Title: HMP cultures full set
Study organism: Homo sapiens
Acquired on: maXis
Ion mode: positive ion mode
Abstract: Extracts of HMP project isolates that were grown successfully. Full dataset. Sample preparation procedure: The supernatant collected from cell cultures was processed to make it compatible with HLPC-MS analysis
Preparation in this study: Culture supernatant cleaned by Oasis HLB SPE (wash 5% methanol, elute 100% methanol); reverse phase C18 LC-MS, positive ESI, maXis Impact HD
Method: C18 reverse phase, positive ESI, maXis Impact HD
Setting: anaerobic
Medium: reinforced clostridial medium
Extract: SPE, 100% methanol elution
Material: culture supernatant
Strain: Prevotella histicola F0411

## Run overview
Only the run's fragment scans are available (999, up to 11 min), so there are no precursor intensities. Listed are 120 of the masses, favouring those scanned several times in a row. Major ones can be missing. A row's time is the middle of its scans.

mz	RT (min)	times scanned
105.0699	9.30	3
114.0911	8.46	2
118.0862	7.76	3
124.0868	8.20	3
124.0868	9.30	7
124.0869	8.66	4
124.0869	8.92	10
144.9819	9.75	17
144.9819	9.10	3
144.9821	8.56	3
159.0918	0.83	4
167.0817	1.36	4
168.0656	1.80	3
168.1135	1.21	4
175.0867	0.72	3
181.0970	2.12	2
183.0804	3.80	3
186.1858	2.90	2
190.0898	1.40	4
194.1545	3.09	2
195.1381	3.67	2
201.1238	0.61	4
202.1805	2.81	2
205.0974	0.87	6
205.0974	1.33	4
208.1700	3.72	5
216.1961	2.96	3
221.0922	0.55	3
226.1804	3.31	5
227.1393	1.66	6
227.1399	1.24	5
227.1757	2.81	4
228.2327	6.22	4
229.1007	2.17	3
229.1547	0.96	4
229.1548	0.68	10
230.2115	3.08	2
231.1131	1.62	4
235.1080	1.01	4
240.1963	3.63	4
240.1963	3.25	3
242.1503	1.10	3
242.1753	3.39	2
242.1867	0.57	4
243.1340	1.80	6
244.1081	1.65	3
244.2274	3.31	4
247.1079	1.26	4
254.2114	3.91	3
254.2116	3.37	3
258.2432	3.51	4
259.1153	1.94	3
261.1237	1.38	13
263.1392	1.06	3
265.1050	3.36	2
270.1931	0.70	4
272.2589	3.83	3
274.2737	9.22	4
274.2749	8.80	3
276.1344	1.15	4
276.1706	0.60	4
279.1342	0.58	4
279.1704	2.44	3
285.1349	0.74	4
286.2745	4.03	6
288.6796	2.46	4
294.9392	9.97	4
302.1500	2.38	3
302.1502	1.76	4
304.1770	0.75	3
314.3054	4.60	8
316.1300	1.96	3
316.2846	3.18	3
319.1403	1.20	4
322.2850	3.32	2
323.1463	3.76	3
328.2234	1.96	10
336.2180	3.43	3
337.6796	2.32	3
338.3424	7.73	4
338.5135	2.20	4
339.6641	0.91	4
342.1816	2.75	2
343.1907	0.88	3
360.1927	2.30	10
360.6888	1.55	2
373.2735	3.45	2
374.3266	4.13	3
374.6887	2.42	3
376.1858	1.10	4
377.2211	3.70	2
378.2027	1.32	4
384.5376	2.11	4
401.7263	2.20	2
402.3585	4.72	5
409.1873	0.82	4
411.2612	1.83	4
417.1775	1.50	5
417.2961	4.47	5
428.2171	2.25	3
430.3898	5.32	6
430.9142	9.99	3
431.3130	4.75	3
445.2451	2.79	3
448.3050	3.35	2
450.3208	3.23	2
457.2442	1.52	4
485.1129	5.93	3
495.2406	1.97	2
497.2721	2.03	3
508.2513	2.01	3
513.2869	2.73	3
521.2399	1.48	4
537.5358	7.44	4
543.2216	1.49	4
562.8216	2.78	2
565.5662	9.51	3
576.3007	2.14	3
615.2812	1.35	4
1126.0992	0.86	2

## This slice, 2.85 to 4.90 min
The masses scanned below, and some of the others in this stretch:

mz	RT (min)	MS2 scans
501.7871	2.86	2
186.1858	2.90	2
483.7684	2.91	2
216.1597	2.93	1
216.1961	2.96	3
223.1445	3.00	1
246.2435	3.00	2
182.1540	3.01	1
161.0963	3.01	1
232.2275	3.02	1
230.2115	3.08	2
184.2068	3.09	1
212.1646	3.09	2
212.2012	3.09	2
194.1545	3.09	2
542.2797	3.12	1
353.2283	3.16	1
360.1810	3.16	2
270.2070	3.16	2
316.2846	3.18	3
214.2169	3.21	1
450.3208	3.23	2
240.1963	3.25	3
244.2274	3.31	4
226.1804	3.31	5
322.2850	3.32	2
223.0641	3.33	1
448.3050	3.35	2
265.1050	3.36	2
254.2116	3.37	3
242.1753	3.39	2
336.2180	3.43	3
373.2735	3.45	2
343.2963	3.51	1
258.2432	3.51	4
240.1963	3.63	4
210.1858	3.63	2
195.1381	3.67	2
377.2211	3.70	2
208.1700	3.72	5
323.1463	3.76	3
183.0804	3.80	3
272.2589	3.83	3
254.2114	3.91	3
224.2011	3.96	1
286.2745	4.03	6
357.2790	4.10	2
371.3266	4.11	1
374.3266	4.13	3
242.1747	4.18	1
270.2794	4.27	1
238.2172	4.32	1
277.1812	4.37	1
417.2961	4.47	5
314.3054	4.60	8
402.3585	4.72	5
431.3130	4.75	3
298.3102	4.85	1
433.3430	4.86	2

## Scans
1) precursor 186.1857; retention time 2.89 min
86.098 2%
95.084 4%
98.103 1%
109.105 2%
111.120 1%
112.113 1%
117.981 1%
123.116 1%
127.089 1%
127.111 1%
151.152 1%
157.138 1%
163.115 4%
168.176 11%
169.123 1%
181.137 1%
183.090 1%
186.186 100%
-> Best ion formula, uncertain: C11H24NO+.

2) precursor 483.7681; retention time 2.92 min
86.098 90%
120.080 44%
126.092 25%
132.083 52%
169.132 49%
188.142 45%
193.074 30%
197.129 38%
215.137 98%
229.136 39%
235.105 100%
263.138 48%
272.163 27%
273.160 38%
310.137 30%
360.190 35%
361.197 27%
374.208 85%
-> Low-mass fragments fit 126.092 C7H12NO+, 120.080 C8H10N+. Possible markers: 120.080 (phenylalanine immonium).

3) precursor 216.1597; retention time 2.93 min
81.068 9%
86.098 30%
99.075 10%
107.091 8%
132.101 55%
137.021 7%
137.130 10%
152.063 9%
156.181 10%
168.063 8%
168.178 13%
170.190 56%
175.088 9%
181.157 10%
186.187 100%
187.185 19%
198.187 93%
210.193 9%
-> Likely formula C11H21NO3 ([M+H]+, ion C11H22NO3+).

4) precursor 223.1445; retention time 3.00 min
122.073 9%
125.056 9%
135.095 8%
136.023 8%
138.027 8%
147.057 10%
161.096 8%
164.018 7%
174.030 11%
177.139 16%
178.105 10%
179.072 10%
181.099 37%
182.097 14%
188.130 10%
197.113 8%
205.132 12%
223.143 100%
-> Best ion formula, uncertain: C12H19N2O2+.

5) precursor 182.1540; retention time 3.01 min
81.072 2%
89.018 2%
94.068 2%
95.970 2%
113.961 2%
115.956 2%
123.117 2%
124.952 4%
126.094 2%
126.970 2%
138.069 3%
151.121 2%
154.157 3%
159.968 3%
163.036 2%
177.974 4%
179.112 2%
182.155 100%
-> Best ion formula, uncertain: C11H20NO+.

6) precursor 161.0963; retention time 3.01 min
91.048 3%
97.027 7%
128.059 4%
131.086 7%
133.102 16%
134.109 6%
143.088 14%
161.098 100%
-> Neutral losses: CH2O to 131.086. Low-mass fragments fit 131.086 C10H11+.

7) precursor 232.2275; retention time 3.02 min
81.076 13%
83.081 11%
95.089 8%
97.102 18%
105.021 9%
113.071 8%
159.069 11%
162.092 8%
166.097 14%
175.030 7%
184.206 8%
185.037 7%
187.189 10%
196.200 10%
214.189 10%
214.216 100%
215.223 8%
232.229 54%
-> Candidate ion formulas, none certain: C13H30NO2+, score 0.37. Neutral losses: H2O to 214.216.

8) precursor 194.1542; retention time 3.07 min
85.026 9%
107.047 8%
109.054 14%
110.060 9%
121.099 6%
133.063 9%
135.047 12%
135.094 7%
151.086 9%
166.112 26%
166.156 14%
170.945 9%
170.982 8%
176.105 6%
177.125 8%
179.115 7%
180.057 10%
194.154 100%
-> Best ion formula, uncertain: C12H20NO+.

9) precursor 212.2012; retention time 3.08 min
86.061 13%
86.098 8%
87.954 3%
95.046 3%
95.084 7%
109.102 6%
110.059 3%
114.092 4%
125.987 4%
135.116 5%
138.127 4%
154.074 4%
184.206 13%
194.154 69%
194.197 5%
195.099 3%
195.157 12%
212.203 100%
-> Neutral losses: CO to 184.206. Low-mass fragments fit 138.127 C9H16N+, 114.092 C6H12NO+, 109.102 C8H13+.

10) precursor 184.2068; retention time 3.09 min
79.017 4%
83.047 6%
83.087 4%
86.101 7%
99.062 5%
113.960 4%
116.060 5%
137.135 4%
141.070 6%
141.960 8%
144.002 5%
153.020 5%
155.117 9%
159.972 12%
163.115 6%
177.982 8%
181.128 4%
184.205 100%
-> Unassigned.

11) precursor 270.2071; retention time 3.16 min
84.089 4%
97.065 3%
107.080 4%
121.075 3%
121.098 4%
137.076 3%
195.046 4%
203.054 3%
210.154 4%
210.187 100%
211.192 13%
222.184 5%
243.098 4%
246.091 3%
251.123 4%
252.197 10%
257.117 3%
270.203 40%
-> Composition C15H28NO3+; not identified further.

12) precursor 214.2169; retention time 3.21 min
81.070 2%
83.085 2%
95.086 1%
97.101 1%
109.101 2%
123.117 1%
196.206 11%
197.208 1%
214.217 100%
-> Likely formula C13H27NO ([M+H]+, ion C13H28NO+). (p = 0.99).
Peak formulas, by exact mass:
- 81.070: C6H9+
- 83.085: C6H11+
- 95.086: C7H11+
- 97.101: C7H13+
- 109.101: C8H13+
- 196.206: C13H26N+ loss of H2O
- 214.217: C13H28NO+ precursor

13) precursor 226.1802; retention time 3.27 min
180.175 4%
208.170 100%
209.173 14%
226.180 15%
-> Composition C13H24NO2+; not identified further. (p = 0.99).
Peak formulas, by exact mass:
- 180.175: C12H22N+ loss of CH2O2
- 208.170: C13H22NO+ loss of H2O
- 226.180: C13H24NO2+ precursor

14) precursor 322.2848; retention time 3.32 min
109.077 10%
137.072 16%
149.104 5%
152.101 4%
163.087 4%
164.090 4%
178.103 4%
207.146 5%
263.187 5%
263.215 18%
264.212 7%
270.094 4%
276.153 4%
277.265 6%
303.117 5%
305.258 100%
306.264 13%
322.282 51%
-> Likely formula C19H35N3O ([M+H]+, ion C19H36N3O+). A better scan would help confirm this. (p = 0.72).
Peak formulas, by exact mass:
- 109.077: C6H9N2+
- 163.087: C9H11N2O+
- 277.265: C18H33N2+ loss of CH3NO
- 305.258: C19H33N2O+ loss of NH3
- 322.282: C19H36N3O+ precursor

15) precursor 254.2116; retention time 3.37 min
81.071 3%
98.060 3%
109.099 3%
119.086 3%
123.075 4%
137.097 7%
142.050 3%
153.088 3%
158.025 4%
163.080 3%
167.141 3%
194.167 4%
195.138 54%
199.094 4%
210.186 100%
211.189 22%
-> Composition C15H28NO2+; not identified further. (p = 0.95).
Peak formulas, by exact mass:
- 195.138: C12H19O2+ loss of C3H9N
- 210.186: C13H24NO+ loss of C2H4O

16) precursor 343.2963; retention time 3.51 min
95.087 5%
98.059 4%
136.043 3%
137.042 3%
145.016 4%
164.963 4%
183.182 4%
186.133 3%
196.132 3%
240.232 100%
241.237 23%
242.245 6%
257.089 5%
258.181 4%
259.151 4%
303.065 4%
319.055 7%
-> Composition C19H39N2O3+; not identified further. (p = 0.98).
Peak formulas, by exact mass:
- 98.059: C5H8NO+
- 240.232: C15H30NO+
- 242.245: C15H32NO+

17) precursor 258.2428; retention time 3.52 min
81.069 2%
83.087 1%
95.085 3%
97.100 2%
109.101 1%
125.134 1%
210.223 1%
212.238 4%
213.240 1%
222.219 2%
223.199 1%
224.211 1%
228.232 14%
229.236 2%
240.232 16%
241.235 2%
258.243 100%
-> Likely formula C15H31NO2 ([M+H]+, ion C15H32NO2+). (p = 0.86).
Peak formulas, by exact mass:
- 81.069: C6H9+
- 95.085: C7H11+
- 97.100: C7H13+
- 109.101: C8H13+
- 212.238: C14H30N+ loss of CH2O2
- 228.232: C14H30NO+ loss of CH2O
- 240.232: C15H30NO+ loss of H2O
- 258.243: C15H32NO2+ precursor

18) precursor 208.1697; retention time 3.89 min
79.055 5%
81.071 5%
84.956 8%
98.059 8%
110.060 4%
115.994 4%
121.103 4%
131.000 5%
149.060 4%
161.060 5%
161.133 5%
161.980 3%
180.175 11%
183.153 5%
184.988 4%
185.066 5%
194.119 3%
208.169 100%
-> Likely formula C13H21NO ([M+H]+, ion C13H22NO+).

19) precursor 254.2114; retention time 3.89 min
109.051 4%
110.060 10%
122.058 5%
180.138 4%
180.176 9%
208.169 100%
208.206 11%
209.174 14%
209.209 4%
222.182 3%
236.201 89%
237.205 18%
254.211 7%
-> Composition C15H28NO2+; not identified further. (p = 0.99).
Peak formulas, by exact mass:
- 110.060: C6H8NO+
- 180.138: C11H18NO+ loss of C4H10O
- 208.169: C13H22NO+ loss of C2H6O
- 208.206: C14H26N+ loss of CH2O2
- 236.201: C15H26NO+ loss of H2O
- 254.211: C15H28NO2+ precursor

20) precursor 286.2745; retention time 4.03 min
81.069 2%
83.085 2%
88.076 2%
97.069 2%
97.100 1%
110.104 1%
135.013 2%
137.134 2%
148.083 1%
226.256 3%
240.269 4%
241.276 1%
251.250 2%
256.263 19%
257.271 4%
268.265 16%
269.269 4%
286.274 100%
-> Likely formula C17H35NO2 ([M+H]+, ion C17H36NO2+). (p = 0.91).
Chance of each structure for C17H35NO2 [M+H]+:
- 3-dehydro-15-methylhexadecasphinganine, CC(C)CCCCCCCCCCCC(=O)C(N)CO: 15%
- not listed: 85%
Peak formulas, by exact mass:
- 81.069: C6H9+
- 83.085: C6H11+
- 88.076: C4H10NO+
- 97.100: C7H13+
- 240.269: C16H34N+ loss of CH2O2
- 256.263: C16H34NO+ loss of CH2O
- 286.274: C17H36NO2+ precursor

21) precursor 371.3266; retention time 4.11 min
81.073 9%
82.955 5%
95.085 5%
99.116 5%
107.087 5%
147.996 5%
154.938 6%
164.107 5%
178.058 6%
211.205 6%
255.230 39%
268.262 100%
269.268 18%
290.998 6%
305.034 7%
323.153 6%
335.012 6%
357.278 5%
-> Composition C21H43N2O3+; not identified further. (p = 0.99).
Peak formulas, by exact mass:
- 95.085: C7H11+
- 99.116: C7H15+
- 164.107: C10H14NO+
- 211.205: C14H27O+
- 255.230: C16H31O2+
- 268.262: C17H34NO+

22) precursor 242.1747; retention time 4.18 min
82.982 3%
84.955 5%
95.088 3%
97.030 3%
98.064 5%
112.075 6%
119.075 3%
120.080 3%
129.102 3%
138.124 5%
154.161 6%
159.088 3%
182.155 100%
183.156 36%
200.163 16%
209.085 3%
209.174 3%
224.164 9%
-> Composition C13H24NO3+; not identified further. (p = 0.98).
Peak formulas, by exact mass:
- 112.075: C6H10NO+
- 182.155: C11H20NO+ loss of C2H4O2
- 200.163: C11H22NO2+ loss of C2H2O
- 224.164: C13H22NO2+ loss of H2O

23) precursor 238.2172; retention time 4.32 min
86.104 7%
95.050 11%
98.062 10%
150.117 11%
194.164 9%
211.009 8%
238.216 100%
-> Best ion formula, uncertain: C15H28NO+. A better scan would help confirm this.

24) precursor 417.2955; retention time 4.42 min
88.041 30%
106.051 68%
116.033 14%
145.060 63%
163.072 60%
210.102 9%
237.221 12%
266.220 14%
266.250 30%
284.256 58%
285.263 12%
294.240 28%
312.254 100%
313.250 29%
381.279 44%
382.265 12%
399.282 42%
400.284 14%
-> Likely formula C21H40N2O6 ([M+H]+, ion C21H41N2O6+). (p = 0.94).
Chance of each structure for C21H40N2O6 [M+H]+:
- CCCCCCCCCCCCCC(O)CC(=O)NCC(=O)NC(CO)C(=O)O (in silico): 20%
- CC(C)CCCCCCCCCCC(O)CC(=O)NCC(=O)NC(CO)C(=O)O (in silico): 4%
- not listed: 76%
Peak formulas, by exact mass:
- 106.051: C6H6N2+•
- 116.033: C4H6NO3+
- 145.060: C5H9N2O3+
- 163.072: C5H11N2O4+
- 237.221: C16H29O+
- 284.256: C17H34NO2+
- 294.240: C18H32NO2+
- 312.254: C18H34NO3+
- 313.250: C17H33N2O3+
- 399.282: C21H39N2O5+ loss of H2O

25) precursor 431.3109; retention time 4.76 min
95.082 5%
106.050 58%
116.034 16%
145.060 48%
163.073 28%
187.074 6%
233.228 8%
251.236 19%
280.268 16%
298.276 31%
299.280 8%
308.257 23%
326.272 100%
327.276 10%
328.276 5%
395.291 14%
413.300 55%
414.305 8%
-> Likely formula C22H42N2O6 ([M+H]+, ion C22H43N2O6+). (p = 0.98).
Chance of each structure for C22H42N2O6 [M+H]+:
- N-3-hydroxy-13-methyl-hexadecanoyl glycyl-serine, CC(C)CCCCCCCCCCCC(O)CC(=O)NCC(=O)NC(CO)C(=O)O: 46%
- CCCCCCCCCCCCCCC(O)CC(=O)NCC(=O)NC(CO)C(=O)O (in silico): 4%
- not listed: 50%
Peak formulas, by exact mass:
- 106.050: C3H8NO3+
- 116.034: C4H6NO3+
- 145.060: C5H9N2O3+
- 187.074: C12H11O2+
- 251.236: C17H31O+
- 308.257: C19H34NO2+
- 395.291: C22H39N2O4+ loss of 2 H2O
- 413.300: C22H41N2O5+ loss of H2O

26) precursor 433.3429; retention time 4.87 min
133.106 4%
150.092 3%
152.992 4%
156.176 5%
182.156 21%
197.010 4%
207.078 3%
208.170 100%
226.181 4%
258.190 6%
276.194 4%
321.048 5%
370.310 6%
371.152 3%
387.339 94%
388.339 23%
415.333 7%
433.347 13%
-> Best ion formula, uncertain: C26H45N2O3+. (p = 0.63).
Peak formulas, by exact mass:
- 208.170: C13H22NO+
- 226.181: C13H24NO2+
- 370.310: C25H40NO+ loss of CH5NO2
- 387.339: C25H43N2O+ loss of CH2O2
- 415.333: C26H43N2O2+ loss of H2O

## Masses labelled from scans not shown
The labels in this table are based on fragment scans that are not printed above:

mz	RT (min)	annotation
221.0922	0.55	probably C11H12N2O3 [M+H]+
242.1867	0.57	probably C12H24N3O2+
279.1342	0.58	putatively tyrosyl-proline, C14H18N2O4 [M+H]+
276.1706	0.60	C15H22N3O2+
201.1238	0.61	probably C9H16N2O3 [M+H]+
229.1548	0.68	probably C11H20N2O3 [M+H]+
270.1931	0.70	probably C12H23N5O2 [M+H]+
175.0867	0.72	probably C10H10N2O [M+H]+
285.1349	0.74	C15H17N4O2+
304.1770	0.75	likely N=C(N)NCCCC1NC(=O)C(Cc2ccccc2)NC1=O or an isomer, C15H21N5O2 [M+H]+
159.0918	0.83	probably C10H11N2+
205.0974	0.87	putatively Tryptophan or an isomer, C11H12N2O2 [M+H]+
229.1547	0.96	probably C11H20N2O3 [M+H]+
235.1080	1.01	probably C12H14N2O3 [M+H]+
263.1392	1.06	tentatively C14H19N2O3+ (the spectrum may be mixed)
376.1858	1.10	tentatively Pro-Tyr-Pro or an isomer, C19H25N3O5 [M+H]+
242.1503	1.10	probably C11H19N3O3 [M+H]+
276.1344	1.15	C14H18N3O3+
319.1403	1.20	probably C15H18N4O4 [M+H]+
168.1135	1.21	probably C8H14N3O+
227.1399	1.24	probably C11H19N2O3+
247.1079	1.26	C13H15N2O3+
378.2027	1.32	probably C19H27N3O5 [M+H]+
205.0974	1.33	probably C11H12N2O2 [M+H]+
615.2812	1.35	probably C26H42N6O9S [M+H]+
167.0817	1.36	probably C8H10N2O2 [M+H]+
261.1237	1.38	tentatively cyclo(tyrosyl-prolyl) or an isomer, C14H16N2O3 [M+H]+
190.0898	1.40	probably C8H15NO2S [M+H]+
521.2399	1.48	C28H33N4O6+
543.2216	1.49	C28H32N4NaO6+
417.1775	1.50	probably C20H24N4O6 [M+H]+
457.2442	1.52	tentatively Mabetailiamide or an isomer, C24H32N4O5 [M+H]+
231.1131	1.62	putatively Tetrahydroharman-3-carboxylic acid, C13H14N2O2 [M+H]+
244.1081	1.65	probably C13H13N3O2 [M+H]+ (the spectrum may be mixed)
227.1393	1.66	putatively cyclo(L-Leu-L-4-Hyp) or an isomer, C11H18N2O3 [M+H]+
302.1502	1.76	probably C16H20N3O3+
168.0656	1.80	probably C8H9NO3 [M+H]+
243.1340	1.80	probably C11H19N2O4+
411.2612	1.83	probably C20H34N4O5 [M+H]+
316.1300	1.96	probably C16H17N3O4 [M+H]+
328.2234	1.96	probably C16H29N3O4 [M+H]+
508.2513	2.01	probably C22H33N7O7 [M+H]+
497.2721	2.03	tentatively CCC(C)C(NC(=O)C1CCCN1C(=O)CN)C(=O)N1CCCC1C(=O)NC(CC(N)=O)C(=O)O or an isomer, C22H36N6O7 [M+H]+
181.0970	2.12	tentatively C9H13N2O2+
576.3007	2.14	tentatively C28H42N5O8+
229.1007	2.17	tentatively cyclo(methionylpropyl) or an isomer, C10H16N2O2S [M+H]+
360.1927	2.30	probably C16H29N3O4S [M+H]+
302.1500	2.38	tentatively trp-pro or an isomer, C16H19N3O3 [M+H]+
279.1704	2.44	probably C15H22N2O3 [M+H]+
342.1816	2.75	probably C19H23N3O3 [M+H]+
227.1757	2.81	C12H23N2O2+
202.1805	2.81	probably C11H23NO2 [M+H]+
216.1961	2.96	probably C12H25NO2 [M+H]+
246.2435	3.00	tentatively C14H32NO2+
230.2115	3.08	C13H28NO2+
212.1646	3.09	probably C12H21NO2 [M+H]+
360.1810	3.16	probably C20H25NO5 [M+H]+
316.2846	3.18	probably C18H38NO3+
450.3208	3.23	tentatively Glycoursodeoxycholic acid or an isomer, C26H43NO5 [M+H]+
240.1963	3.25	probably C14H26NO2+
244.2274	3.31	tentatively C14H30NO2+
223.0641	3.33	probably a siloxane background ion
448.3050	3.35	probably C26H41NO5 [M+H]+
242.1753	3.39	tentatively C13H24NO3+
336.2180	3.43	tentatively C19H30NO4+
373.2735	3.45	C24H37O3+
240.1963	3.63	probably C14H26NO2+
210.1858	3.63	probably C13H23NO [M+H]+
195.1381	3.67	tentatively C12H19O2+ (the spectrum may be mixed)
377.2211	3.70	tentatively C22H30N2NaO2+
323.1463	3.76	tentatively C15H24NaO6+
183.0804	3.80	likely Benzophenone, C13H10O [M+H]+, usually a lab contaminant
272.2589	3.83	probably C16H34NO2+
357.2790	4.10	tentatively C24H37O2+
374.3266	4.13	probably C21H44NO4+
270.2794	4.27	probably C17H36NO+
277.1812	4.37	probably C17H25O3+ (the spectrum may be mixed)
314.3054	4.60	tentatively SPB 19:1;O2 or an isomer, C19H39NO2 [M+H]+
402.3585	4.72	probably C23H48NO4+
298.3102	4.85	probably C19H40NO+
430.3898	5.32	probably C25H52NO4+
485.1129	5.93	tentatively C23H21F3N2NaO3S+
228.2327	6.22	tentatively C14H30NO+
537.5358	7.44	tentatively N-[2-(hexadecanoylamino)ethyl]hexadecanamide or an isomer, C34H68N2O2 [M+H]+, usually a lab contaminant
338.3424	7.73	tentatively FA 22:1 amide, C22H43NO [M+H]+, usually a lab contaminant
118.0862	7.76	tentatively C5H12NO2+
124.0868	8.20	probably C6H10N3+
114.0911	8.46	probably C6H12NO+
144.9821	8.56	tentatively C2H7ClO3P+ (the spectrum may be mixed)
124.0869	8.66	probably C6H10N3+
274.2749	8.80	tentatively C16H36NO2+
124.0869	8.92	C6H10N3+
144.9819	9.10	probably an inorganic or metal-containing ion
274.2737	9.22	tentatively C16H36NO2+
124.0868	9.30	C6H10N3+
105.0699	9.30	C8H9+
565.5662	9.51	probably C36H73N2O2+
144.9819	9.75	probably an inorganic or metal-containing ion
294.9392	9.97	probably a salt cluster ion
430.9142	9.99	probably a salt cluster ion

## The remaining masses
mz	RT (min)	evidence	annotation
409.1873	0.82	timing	probably [2M+H]+ of the molecule that gives 205.0974 (putatively Tryptophan or an isomer)
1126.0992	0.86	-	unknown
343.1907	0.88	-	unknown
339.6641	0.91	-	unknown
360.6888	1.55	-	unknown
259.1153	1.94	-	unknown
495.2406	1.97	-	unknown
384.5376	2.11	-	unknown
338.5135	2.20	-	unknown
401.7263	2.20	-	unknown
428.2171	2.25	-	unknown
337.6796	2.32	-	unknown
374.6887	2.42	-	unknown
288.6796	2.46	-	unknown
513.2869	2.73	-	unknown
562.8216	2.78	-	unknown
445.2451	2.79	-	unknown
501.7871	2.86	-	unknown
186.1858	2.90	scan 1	tentatively C11H24NO+
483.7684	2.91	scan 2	unknown
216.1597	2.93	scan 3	probably C11H21NO3 [M+H]+
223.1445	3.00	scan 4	tentatively C12H19N2O2+
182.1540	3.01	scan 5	tentatively C11H20NO+
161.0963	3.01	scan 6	unknown
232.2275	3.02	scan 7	unknown
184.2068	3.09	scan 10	unknown
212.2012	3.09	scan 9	unknown
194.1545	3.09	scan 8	tentatively C12H20NO+
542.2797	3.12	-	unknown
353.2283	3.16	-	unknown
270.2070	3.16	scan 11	probably C15H28NO3+
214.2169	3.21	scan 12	probably C13H27NO [M+H]+
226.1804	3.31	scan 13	C13H24NO2+
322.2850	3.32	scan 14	probably C19H35N3O [M+H]+
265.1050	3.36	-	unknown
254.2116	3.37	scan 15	C15H28NO2+
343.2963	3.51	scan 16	C19H39N2O3+
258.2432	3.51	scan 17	probably C15H31NO2 [M+H]+
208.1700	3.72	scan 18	probably C13H21NO [M+H]+
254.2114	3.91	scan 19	C15H28NO2+
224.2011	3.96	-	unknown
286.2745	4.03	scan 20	probably C17H35NO2 [M+H]+
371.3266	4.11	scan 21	C21H43N2O3+
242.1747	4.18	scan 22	C13H24NO3+
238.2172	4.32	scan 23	tentatively C15H28NO+
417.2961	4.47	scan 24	probably C21H40N2O6 [M+H]+
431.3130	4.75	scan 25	probably C22H42N2O6 [M+H]+
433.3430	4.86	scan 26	tentatively C26H45N2O3+

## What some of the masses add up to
- At 0.87 min, 2 masses probably come from one molecule, putatively Tryptophan or an isomer (C11H12N2O2): 205.0974 [M+H]+ and 409.1873 [2M+H]+.